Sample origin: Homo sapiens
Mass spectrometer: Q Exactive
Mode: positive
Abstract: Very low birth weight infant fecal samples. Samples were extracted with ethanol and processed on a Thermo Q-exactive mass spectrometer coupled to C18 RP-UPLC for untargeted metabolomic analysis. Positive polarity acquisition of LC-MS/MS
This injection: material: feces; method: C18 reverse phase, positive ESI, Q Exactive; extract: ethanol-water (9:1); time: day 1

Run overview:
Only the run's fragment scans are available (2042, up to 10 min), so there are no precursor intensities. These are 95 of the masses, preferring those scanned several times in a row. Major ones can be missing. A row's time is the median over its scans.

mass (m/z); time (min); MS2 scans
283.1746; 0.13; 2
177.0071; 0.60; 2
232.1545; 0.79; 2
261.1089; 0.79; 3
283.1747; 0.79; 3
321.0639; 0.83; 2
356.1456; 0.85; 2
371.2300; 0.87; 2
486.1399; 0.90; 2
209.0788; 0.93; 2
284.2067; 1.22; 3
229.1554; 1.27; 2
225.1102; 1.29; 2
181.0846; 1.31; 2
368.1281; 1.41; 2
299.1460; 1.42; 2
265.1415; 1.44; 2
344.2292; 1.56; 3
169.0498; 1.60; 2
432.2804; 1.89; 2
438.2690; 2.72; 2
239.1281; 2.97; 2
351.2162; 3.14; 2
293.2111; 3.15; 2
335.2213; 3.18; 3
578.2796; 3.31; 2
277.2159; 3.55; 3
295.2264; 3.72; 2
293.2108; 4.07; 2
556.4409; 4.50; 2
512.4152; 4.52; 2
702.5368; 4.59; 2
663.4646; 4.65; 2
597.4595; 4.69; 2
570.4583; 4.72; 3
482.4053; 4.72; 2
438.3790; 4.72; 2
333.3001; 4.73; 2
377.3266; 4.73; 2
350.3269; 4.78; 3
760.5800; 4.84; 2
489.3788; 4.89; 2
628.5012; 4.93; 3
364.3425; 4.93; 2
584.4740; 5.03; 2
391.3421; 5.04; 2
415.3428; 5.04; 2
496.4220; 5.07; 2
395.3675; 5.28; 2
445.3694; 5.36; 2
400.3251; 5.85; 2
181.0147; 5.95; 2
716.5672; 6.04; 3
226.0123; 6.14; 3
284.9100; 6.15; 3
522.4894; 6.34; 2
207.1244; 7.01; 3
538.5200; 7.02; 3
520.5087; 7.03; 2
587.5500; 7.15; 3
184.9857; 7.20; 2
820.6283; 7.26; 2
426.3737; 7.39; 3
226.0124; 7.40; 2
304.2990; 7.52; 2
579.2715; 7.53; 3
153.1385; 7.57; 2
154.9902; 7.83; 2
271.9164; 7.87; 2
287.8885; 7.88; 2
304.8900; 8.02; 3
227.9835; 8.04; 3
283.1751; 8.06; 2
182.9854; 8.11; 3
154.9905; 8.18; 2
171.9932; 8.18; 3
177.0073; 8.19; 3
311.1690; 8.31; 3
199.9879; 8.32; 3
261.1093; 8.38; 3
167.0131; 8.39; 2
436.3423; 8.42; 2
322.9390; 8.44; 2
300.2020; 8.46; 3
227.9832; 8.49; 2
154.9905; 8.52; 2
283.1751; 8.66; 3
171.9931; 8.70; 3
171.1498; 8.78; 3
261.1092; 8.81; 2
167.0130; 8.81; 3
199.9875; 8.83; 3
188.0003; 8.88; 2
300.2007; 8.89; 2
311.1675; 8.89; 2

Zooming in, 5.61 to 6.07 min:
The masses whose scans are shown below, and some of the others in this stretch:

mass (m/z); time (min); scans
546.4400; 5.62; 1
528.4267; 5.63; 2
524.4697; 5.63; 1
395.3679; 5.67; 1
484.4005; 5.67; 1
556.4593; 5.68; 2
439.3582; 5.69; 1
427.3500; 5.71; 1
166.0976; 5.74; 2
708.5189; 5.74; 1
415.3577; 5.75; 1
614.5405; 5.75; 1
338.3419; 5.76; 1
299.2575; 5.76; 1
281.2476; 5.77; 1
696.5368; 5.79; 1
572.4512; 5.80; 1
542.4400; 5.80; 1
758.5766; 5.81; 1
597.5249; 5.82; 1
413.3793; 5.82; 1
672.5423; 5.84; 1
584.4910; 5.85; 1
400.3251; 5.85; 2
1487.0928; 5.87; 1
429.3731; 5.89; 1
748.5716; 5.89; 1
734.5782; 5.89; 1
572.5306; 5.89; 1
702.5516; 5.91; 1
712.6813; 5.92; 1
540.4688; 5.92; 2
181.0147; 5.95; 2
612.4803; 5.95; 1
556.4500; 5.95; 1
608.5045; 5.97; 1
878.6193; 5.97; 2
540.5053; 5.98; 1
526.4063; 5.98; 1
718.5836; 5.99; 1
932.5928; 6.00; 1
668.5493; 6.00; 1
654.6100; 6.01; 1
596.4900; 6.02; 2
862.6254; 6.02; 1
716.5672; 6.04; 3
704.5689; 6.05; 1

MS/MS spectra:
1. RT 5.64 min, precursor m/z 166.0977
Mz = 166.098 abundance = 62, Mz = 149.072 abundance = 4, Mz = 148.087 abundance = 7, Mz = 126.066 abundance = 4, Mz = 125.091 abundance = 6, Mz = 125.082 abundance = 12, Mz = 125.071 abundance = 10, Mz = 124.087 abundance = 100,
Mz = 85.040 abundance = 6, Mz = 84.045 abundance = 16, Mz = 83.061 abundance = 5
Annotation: Ion C8H12N3O+, likely [M+H]+ of C8H11N3O; structure open.
Fragment ions: 166.098 C8H12N3O+ (precursor) | 148.087 C8H10N3+ loss of H2O | 126.066 C5H8N3O+ loss of C3H4 | 125.071 C6H9N2O+ loss of C2H3N | 124.087 C6H10N3+ loss of C2H2O | 85.040 C3H5N2O+ loss of C5H7N | 84.045 C4H6NO+ loss of C4H6N2 | 83.061 C4H7N2+ loss of C4H5NO
Ranked candidates for C8H11N3O [M+H]+: N-(2,5-dimethylpyrimidin-4-yl)acetamide, CC(=O)Nc1nc(C)ncc1C (in silico): 9% | CC(=O)Nc1cnc(C)nc1C (in silico): 4% | CC(=O)Nc1nc(C)cnc1C (in silico): 4% | other: 83%

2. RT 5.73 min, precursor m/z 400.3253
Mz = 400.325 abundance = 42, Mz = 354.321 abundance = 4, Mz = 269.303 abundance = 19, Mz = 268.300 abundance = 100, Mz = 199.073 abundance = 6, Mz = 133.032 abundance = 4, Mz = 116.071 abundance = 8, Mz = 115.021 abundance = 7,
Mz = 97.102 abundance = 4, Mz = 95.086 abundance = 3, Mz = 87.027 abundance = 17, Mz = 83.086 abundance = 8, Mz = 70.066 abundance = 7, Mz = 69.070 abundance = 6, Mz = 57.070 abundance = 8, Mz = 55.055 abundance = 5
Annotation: Ranked ion formulas (unconfirmed): C23H46NO2S+, score 0.79. Top candidate: [M+H]+ of C23H45NO2S. If C23H46NO2S+: fragments: 268.300 C18H38N+, 133.032 C5H9O2S+, 116.071 C5H10NO2+, 115.021 C5H7OS+, 97.102 C7H13+, 87.027 C4H7S+, 83.086 C6H11+, 70.066 C4H8N+, 69.070 C5H9+, 57.070 C4H9+, 55.055 C4H7+.

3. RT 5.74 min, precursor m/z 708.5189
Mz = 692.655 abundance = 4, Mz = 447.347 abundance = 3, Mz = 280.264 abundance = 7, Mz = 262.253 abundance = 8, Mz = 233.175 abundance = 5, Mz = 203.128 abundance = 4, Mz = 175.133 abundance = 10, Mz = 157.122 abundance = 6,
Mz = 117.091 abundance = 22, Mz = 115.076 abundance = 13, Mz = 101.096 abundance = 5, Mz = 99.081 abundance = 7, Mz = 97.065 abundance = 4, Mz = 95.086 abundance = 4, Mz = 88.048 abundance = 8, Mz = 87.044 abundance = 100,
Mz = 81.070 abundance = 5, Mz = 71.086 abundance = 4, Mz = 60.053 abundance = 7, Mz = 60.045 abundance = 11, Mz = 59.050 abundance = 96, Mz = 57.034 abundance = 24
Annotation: Low-mass fragments fit 87.044 C4H7O2+, 81.070 C6H9+, 60.045 C2H6NO+, 59.050 C3H7O+, 57.034 C3H5O+. Ranked ion formulas (unconfirmed): C37H75NO9P+, score 0.37.

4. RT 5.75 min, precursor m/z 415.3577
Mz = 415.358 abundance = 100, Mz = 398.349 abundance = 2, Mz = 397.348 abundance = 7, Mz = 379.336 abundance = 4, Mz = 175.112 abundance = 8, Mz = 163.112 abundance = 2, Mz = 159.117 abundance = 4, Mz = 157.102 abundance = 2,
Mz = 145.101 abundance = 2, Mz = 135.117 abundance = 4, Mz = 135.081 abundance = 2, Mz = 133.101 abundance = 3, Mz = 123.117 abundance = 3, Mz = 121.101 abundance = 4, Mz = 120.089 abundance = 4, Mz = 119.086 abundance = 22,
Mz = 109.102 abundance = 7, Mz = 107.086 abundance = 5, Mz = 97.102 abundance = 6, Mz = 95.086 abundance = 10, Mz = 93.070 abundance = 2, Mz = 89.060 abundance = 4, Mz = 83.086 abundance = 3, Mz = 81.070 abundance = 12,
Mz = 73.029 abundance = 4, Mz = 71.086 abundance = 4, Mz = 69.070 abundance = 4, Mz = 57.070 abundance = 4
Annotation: Ion C28H47O2+, likely [M+H]+ of C28H46O2; structure open. Likely class: Steroids and steroid derivatives.
Fragment ions: 415.358 C28H47O2+ (precursor) | 397.348 C28H45O+ loss of H2O | 379.336 C28H43+ loss of 2 H2O | 175.112 C12H15O+ | 163.112 C11H15O+ | 159.117 C12H15+ | 157.102 C12H13+ | 145.101 C11H13+ | 135.117 C10H15+ | 135.081 C9H11O+ | 133.101 C10H13+ | 123.117 C9H15+ | 121.101 C9H13+ | 119.086 C9H11+ | 109.102 C8H13+ | 107.086 C8H11+ | 97.102 C7H13+ | 95.086 C7H11+ | 93.070 C7H9+ | 83.086 C6H11+ | 81.070 C6H9+ | 73.029 C3H5O2+ | 71.086 C5H11+ | 69.070 C5H9+ | 57.070 C4H9+
Ranked candidates for C28H46O2 [M+H]+: 7-Ketocampesterol, CC(C)C(C)CCC(C)C1CCC2C3C(=O)C=C4CC(O)CCC4(C)C3CCC12C: 4% | CCC(CCCC1CCC2C3C(=O)C=C4CC(O)CCC4(C)C3CCC12C)C(C)C: 4% | CC(C)C(C)CCC(C)C1CCC2C3C(C=O)=C4CC(O)CCC4(C)C3CCC12C: 4% | other: 88%

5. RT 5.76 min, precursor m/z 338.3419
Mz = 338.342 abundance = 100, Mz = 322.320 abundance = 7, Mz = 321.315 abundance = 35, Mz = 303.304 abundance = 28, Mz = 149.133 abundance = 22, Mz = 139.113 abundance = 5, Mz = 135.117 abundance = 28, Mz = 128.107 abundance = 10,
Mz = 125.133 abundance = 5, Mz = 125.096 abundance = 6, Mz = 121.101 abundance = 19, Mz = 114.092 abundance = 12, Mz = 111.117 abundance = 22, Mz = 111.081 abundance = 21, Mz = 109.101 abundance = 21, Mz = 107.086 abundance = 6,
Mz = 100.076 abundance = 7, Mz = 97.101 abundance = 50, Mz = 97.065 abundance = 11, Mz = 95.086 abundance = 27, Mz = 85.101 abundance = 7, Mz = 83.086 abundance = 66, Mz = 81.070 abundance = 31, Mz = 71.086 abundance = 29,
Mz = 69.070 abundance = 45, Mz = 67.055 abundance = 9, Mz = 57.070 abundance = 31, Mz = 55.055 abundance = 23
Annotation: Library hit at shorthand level: FA 22:1 amide | C22H43NO | [M+H]+. Class: fatty acid amide.
Fragment ions: 338.342 C22H44NO+ (precursor) | 321.315 C22H41O+ loss of NH3 | 303.304 C22H39+ loss of H2O + NH3 | 149.133 C11H17+ | 139.113 C9H15O+ | 135.117 C10H15+ | 128.107 C7H14NO+ | 125.133 C9H17+ | 125.096 C8H13O+ | 121.101 C9H13+ | 114.092 C6H12NO+ | 111.117 C8H15+ | 111.081 C7H11O+ | 109.101 C8H13+ | 107.086 C8H11+ | 100.076 C5H10NO+ | 97.101 C7H13+ | 97.065 C6H9O+ | 95.086 C7H11+ | 85.101 C6H13+ | 83.086 C6H11+ | 81.070 C6H9+ | 71.086 C5H11+ | 69.070 C5H9+ | 67.055 C5H7+ | 57.070 C4H9+ | 55.055 C4H7+

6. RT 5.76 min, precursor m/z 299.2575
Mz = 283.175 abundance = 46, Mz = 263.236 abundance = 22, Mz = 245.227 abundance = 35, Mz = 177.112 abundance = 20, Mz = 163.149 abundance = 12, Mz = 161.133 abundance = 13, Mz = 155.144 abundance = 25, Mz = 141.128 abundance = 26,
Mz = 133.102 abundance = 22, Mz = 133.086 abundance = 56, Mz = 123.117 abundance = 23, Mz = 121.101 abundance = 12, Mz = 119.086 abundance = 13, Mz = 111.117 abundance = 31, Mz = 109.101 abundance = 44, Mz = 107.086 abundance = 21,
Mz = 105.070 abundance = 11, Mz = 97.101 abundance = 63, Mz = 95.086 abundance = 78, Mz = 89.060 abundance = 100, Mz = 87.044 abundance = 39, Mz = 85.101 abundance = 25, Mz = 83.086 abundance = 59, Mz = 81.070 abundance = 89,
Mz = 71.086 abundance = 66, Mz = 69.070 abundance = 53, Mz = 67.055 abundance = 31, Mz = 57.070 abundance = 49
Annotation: Composition C18H35O3+; not identified further.
Fragment ions: 263.236 C18H31O+ loss of 2 H2O | 245.227 C18H29+ loss of 3 H2O | 163.149 C12H19+ | 161.133 C12H17+ | 155.144 C10H19O+ | 141.128 C9H17O+ | 133.102 C10H13+ | 123.117 C9H15+ | 121.101 C9H13+ | 119.086 C9H11+ | 111.117 C8H15+ | 109.101 C8H13+ | 107.086 C8H11+ | 105.070 C8H9+ | 97.101 C7H13+ | 95.086 C7H11+ | 87.044 C4H7O2+ | 85.101 C6H13+ | 83.086 C6H11+ | 81.070 C6H9+ | 71.086 C5H11+ | 69.070 C5H9+ | 67.055 C5H7+ | 57.070 C4H9+

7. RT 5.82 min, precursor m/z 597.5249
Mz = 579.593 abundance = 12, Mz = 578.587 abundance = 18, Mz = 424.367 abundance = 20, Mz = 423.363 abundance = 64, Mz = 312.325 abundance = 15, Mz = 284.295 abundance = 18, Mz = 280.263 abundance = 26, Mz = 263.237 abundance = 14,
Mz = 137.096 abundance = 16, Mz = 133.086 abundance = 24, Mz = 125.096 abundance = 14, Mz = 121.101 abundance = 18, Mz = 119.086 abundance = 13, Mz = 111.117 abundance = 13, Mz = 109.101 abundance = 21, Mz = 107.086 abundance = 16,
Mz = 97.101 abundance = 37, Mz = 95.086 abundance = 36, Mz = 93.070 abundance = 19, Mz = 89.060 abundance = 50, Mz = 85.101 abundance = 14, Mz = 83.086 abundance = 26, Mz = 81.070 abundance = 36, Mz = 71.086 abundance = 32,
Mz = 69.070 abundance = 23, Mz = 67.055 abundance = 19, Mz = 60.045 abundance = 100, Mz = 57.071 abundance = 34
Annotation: Tentative composition C38H70NaO3+. This ion alone may not settle the call.
Fragment ions: 423.363 C28H48NaO+ | 263.237 C18H31O+ | 137.096 C9H13O+ | 125.096 C8H13O+ | 121.101 C9H13+ | 119.086 C9H11+ | 111.117 C8H15+ | 109.101 C8H13+ | 107.086 C8H11+ | 97.101 C7H13+ | 95.086 C7H11+ | 93.070 C7H9+ | 85.101 C6H13+ | 83.086 C6H11+ | 81.070 C6H9+ | 71.086 C5H11+ | 69.070 C5H9+ | 67.055 C5H7+ | 57.071 C4H9+

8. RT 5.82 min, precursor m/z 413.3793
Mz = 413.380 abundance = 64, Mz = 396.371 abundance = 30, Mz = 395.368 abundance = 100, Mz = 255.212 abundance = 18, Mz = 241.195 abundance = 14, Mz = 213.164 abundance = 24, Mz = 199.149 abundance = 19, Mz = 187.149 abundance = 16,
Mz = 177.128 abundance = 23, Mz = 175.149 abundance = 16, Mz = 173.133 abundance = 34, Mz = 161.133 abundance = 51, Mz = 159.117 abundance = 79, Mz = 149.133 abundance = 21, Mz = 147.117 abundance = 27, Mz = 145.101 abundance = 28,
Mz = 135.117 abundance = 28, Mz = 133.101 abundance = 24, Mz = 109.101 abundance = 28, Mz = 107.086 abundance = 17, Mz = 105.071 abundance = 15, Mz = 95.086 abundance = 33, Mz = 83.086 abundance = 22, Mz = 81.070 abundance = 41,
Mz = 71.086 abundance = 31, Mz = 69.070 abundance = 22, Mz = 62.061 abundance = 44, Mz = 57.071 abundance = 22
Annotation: Composition C29H49O+; not identified further. Likely class: Steroids and steroid derivatives.
Fragment ions: 413.380 C29H49O+ (precursor) | 395.368 C29H47+ loss of H2O | 255.212 C19H27+ | 241.195 C18H25+ | 213.164 C16H21+ | 199.149 C15H19+ | 187.149 C14H19+ | 177.128 C12H17O+ | 175.149 C13H19+ | 173.133 C13H17+ | 161.133 C12H17+ | 159.117 C12H15+ | 149.133 C11H17+ | 147.117 C11H15+ | 145.101 C11H13+ | 135.117 C10H15+ | 133.101 C10H13+ | 109.101 C8H13+ | 107.086 C8H11+ | 105.071 C8H9+ | 95.086 C7H11+ | 83.086 C6H11+ | 81.070 C6H9+ | 71.086 C5H11+ | 69.070 C5H9+ | 57.071 C4H9+

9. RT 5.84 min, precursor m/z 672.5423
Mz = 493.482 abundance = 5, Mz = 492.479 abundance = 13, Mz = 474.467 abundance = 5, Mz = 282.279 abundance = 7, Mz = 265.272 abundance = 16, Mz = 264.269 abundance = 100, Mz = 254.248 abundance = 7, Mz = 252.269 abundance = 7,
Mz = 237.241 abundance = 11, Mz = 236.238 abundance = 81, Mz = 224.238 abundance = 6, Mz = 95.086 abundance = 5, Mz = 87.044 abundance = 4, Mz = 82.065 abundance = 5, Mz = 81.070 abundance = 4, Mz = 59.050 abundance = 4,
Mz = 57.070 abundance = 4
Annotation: Level 3: HexCer 32:1;O2 | C38H73NO8 | [M+H]+.
Fragment ions: 492.479 C32H62NO2+ | 474.467 C32H60NO+ | 282.279 C18H36NO+ | 264.269 C18H34N+ | 254.248 C16H32NO+ | 252.269 C17H34N+ | 236.238 C16H30N+ | 224.238 C15H30N+ | 95.086 C7H11+ | 87.044 C4H7O2+ | 82.065 C5H8N+ | 59.050 C3H7O+

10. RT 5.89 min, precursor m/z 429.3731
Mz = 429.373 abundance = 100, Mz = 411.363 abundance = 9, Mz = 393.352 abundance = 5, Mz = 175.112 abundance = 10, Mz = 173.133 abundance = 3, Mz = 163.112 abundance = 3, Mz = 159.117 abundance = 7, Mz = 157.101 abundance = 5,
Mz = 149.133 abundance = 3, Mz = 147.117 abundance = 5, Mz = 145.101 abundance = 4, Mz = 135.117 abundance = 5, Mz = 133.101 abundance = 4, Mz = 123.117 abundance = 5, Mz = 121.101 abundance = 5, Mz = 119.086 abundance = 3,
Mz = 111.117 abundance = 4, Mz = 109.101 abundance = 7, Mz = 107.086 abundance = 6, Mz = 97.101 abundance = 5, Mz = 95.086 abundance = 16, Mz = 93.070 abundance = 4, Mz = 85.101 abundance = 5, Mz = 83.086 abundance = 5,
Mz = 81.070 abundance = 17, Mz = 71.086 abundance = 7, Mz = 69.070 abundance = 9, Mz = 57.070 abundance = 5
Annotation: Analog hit: cholestan-6-oxo-3,5-diol (LMST01010126) | CC(C)CCCC(C)C1CCC2C3CC(=O)C4(O)CC(O)CCC4(C)C3CCC12C | [M+H-H2O]+ | delta +28.0313 | +C2H4. Ion formula C29H49O2+. Treat the relationship as a lead only.
Fragment ions: 429.373 C29H49O2+ (precursor) | 411.363 C29H47O+ loss of H2O | 393.352 C29H45+ loss of 2 H2O | 175.112 C12H15O+ | 173.133 C13H17+ | 163.112 C11H15O+ | 159.117 C12H15+ | 157.101 C12H13+ | 149.133 C11H17+ | 147.117 C11H15+ | 145.101 C11H13+ | 135.117 C10H15+ | 133.101 C10H13+ | 123.117 C9H15+ | 121.101 C9H13+ | 119.086 C9H11+ | 111.117 C8H15+ | 109.101 C8H13+ | 107.086 C8H11+ | 97.101 C7H13+ | 95.086 C7H11+ | 93.070 C7H9+ | 85.101 C6H13+ | 83.086 C6H11+ | 81.070 C6H9+ | 71.086 C5H11+ | 69.070 C5H9+ | 57.070 C4H9+

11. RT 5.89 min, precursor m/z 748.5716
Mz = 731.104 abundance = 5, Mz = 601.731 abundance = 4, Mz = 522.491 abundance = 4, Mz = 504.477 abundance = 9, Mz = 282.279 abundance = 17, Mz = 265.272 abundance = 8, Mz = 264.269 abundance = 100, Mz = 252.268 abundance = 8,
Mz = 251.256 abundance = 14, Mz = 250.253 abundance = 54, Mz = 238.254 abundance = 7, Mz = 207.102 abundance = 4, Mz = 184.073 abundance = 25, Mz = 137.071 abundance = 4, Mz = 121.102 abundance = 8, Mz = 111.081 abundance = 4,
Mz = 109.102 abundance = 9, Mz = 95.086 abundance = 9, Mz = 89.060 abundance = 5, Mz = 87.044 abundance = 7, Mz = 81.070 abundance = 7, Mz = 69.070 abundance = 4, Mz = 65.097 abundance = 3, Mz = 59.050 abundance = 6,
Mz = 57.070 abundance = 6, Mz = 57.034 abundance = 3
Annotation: Likely the lipid HexCer 38:5;O2 (C44H77NO8, [M+H]+).
Fragment ions: 522.491 C33H64NO3+ | 504.477 C33H62NO2+ | 282.279 C18H36NO+ | 264.269 C18H34N+ | 252.268 C17H34N+ | 250.253 C17H32N+ | 238.254 C16H32N+ | 207.102 C12H15O3+ | 121.102 C9H13+ | 109.102 C8H13+ | 95.086 C7H11+ | 87.044 C4H7O2+ | 81.070 C6H9+ | 69.070 C5H9+ | 59.050 C3H7O+ | 57.070 C4H9+

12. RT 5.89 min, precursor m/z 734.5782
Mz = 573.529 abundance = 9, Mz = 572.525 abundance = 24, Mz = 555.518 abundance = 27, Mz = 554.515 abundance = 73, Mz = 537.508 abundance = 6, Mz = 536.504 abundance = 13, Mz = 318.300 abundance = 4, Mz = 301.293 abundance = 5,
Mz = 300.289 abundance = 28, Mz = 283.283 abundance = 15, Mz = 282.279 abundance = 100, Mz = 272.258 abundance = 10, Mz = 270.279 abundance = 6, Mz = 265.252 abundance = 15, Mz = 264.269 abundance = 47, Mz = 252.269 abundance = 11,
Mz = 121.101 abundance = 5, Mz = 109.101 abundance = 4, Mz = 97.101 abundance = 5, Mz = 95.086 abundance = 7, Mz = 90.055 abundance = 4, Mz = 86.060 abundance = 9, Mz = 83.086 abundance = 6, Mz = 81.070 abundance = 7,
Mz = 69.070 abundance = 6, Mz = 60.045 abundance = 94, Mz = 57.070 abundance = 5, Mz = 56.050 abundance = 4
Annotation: Ion C40H80NO10+, likely [M+H]+ of C40H79NO10; structure open.
Fragment ions: 572.525 C34H70NO5+ | 554.515 C34H68NO4+ | 536.504 C34H66NO3+ | 318.300 C18H40NO3+ | 300.289 C18H38NO2+ | 282.279 C18H36NO+ | 272.258 C16H34NO2+ | 270.279 C17H36NO+ | 265.252 C18H33O+ | 264.269 C18H34N+ | 252.269 C17H34N+ | 121.101 C9H13+ | 109.101 C8H13+ | 97.101 C7H13+ | 95.086 C7H11+ | 90.055 C3H8NO2+ | 86.060 C4H8NO+ | 83.086 C6H11+ | 81.070 C6H9+ | 69.070 C5H9+ | 60.045 C2H6NO+ | 57.070 C4H9+ | 56.050 C3H6N+

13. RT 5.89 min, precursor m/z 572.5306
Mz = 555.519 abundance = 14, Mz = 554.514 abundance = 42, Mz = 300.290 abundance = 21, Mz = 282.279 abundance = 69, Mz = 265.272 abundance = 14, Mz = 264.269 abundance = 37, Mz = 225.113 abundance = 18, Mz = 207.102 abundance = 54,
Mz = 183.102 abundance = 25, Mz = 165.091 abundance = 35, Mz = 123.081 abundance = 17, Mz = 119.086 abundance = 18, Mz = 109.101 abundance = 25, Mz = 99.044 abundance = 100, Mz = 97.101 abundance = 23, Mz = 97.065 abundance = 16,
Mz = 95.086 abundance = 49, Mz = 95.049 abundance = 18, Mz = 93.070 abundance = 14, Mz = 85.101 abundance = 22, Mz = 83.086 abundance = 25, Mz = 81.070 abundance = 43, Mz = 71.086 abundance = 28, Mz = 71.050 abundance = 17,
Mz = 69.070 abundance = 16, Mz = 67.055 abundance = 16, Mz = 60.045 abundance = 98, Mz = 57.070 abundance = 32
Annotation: Low-mass fragments fit 119.086 C9H11+, 109.101 C8H13+, 97.101 C7H13+, 95.086 C7H11+, 93.070 C7H9+, 85.101 C6H13+, 83.086 C6H11+, 81.070 C6H9+, 71.086 C5H11+, 69.070 C5H9+, 67.055 C5H7+, 60.045 C2H6NO+, 57.070 C4H9+.

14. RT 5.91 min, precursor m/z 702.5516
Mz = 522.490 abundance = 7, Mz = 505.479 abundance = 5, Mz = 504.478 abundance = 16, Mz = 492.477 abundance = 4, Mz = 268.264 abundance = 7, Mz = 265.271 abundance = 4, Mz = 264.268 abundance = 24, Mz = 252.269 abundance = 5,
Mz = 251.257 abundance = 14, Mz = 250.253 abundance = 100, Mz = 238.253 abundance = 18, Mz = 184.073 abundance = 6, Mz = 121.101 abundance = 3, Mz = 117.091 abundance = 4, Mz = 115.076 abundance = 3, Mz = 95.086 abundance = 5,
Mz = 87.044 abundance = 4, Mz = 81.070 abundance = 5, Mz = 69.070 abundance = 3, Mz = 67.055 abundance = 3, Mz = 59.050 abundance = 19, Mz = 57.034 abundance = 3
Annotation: Lipid HexCer 33:1;O3 (C39H75NO9, [M+H]+); chains and positions are not fixed.
Fragment ions: 522.490 C33H64NO3+ | 504.478 C33H62NO2+ | 492.477 C32H62NO2+ | 268.264 C17H34NO+ | 264.268 C18H34N+ | 252.269 C17H34N+ | 250.253 C17H32N+ | 238.253 C16H32N+ | 117.091 C6H13O2+ | 95.086 C7H11+ | 87.044 C4H7O2+ | 81.070 C6H9+ | 59.050 C3H7O+

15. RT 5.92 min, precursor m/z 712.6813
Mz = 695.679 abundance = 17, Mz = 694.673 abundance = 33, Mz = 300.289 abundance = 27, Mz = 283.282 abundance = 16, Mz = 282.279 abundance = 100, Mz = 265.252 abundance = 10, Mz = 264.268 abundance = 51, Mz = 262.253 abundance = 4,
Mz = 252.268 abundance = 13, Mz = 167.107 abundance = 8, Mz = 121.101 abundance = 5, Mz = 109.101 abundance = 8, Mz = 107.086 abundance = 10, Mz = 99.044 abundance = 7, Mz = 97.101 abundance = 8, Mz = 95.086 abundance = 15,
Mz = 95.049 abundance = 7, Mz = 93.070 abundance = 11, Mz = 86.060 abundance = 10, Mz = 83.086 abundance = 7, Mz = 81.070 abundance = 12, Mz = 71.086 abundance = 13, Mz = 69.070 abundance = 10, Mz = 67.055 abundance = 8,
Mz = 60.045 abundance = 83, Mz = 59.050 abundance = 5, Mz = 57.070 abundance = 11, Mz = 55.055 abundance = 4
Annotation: Composition C44H90NO5+; not identified further. Likely class: Sphingolipids.
Fragment ions: 694.673 C44H88NO4+ loss of H2O | 300.289 C18H38NO2+ | 282.279 C18H36NO+ | 265.252 C18H33O+ | 264.268 C18H34N+ | 262.253 C18H32N+ | 252.268 C17H34N+ | 167.107 C10H15O2+ | 121.101 C9H13+ | 109.101 C8H13+ | 107.086 C8H11+ | 99.044 C5H7O2+ | 97.101 C7H13+ | 95.086 C7H11+ | 95.049 C6H7O+ | 93.070 C7H9+ | 86.060 C4H8NO+ | 83.086 C6H11+ | 81.070 C6H9+ | 71.086 C5H11+ | 69.070 C5H9+ | 67.055 C5H7+ | 60.045 C2H6NO+ | 59.050 C3H7O+ | 57.070 C4H9+ | 55.055 C4H7+

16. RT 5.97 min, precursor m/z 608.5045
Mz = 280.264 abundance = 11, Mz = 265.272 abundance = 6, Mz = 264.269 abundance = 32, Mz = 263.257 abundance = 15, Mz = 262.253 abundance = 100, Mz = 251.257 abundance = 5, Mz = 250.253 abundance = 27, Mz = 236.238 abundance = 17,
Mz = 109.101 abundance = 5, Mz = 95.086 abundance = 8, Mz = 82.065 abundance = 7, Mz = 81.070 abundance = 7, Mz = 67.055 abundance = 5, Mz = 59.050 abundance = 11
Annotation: Tentative composition C40H66NO3+.
Fragment ions: 280.264 C18H34NO+ | 264.269 C18H34N+ | 262.253 C18H32N+ | 250.253 C17H32N+ | 236.238 C16H30N+ | 109.101 C8H13+ | 95.086 C7H11+ | 82.065 C5H8N+ | 81.070 C6H9+ | 67.055 C5H7+ | 59.050 C3H7O+

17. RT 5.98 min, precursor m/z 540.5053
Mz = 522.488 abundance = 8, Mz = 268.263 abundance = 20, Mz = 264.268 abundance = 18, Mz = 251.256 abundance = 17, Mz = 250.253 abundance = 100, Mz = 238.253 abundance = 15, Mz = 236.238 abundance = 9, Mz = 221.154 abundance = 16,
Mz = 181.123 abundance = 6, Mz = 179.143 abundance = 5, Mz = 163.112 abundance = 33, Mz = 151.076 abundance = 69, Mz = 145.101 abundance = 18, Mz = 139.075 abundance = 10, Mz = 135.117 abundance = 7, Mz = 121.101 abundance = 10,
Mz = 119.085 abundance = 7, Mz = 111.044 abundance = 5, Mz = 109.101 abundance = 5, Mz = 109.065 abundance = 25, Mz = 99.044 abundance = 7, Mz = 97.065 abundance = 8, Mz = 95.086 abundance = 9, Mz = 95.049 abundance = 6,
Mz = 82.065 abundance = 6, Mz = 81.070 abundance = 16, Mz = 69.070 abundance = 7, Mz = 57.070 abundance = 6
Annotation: Low-mass fragments fit 145.101 C11H13+, 135.117 C10H15+, 121.101 C9H13+, 119.085 C9H11+, 109.101 C8H13+, 95.086 C7H11+, 82.065 C5H8N+, 81.070 C6H9+, 69.070 C5H9+, 57.070 C4H9+.

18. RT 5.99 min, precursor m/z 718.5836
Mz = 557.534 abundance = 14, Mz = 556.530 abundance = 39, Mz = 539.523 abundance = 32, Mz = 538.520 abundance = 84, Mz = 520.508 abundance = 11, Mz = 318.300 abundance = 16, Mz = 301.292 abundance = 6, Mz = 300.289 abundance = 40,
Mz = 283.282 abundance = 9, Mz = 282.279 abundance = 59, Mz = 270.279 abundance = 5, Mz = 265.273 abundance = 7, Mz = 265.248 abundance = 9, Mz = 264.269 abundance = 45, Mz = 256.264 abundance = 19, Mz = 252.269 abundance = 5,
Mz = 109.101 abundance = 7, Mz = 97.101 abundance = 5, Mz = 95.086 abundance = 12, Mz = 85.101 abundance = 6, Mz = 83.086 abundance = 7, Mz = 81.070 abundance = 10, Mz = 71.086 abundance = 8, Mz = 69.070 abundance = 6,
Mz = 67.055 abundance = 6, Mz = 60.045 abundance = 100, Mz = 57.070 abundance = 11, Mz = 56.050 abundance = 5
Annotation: Ion C40H80NO9+, likely [M+H]+ of C40H79NO9; structure open. Likely class: Fatty Acyls.
Fragment ions: 556.530 C34H70NO4+ | 538.520 C34H68NO3+ | 520.508 C34H66NO2+ | 318.300 C18H40NO3+ | 300.289 C18H38NO2+ | 282.279 C18H36NO+ | 270.279 C17H36NO+ | 264.269 C18H34N+ | 256.264 C16H34NO+ | 252.269 C17H34N+ | 109.101 C8H13+ | 97.101 C7H13+ | 95.086 C7H11+ | 85.101 C6H13+ | 83.086 C6H11+ | 81.070 C6H9+ | 71.086 C5H11+ | 69.070 C5H9+ | 67.055 C5H7+ | 60.045 C2H6NO+ | 57.070 C4H9+ | 56.050 C3H6N+

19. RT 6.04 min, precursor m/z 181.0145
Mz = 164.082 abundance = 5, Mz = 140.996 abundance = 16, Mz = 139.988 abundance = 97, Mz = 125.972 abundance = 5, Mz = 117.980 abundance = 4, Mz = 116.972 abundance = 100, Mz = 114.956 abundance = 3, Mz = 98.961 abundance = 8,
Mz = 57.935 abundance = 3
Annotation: Reads as inorganic or metal-containing ion.

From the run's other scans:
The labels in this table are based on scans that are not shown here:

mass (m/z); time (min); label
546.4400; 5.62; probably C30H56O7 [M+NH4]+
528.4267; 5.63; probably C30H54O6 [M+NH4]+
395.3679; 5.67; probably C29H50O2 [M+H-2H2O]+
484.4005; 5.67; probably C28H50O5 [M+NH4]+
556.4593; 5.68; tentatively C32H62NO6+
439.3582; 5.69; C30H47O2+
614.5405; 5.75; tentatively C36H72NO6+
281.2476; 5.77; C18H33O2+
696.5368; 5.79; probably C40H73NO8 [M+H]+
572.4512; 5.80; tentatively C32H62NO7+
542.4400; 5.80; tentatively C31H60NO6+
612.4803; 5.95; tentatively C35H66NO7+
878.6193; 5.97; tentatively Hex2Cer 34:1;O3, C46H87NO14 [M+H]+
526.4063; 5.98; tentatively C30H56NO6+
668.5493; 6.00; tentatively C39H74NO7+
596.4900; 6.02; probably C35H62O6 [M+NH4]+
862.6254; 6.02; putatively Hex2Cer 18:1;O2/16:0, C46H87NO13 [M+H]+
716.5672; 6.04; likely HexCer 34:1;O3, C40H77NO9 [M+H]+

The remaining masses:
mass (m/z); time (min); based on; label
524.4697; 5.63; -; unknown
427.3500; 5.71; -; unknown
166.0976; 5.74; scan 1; probably C8H11N3O [M+H]+
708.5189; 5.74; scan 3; unknown
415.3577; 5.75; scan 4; probably C28H46O2 [M+H]+
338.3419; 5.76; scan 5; putatively FA 22:1 amide, C22H43NO [M+H]+, usually a lab contaminant
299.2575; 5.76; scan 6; C18H35O3+
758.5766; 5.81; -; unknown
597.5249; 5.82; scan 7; tentatively C38H70NaO3+
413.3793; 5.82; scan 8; C29H49O+
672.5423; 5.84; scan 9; HexCer 32:1;O2, C38H73NO8 [M+H]+
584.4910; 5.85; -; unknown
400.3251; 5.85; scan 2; unknown
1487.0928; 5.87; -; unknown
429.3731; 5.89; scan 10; C29H49O2+
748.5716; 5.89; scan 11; likely HexCer 38:5;O2, C44H77NO8 [M+H]+
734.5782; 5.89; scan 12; probably C40H79NO10 [M+H]+
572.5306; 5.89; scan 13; unknown
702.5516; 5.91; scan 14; HexCer 33:1;O3, C39H75NO9 [M+H]+
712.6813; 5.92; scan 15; C44H90NO5+
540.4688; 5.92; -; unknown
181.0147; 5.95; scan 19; probably an inorganic or metal-containing ion
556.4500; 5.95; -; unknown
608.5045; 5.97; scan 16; tentatively C40H66NO3+
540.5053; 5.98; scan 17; unknown
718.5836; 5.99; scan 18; probably C40H79NO9 [M+H]+
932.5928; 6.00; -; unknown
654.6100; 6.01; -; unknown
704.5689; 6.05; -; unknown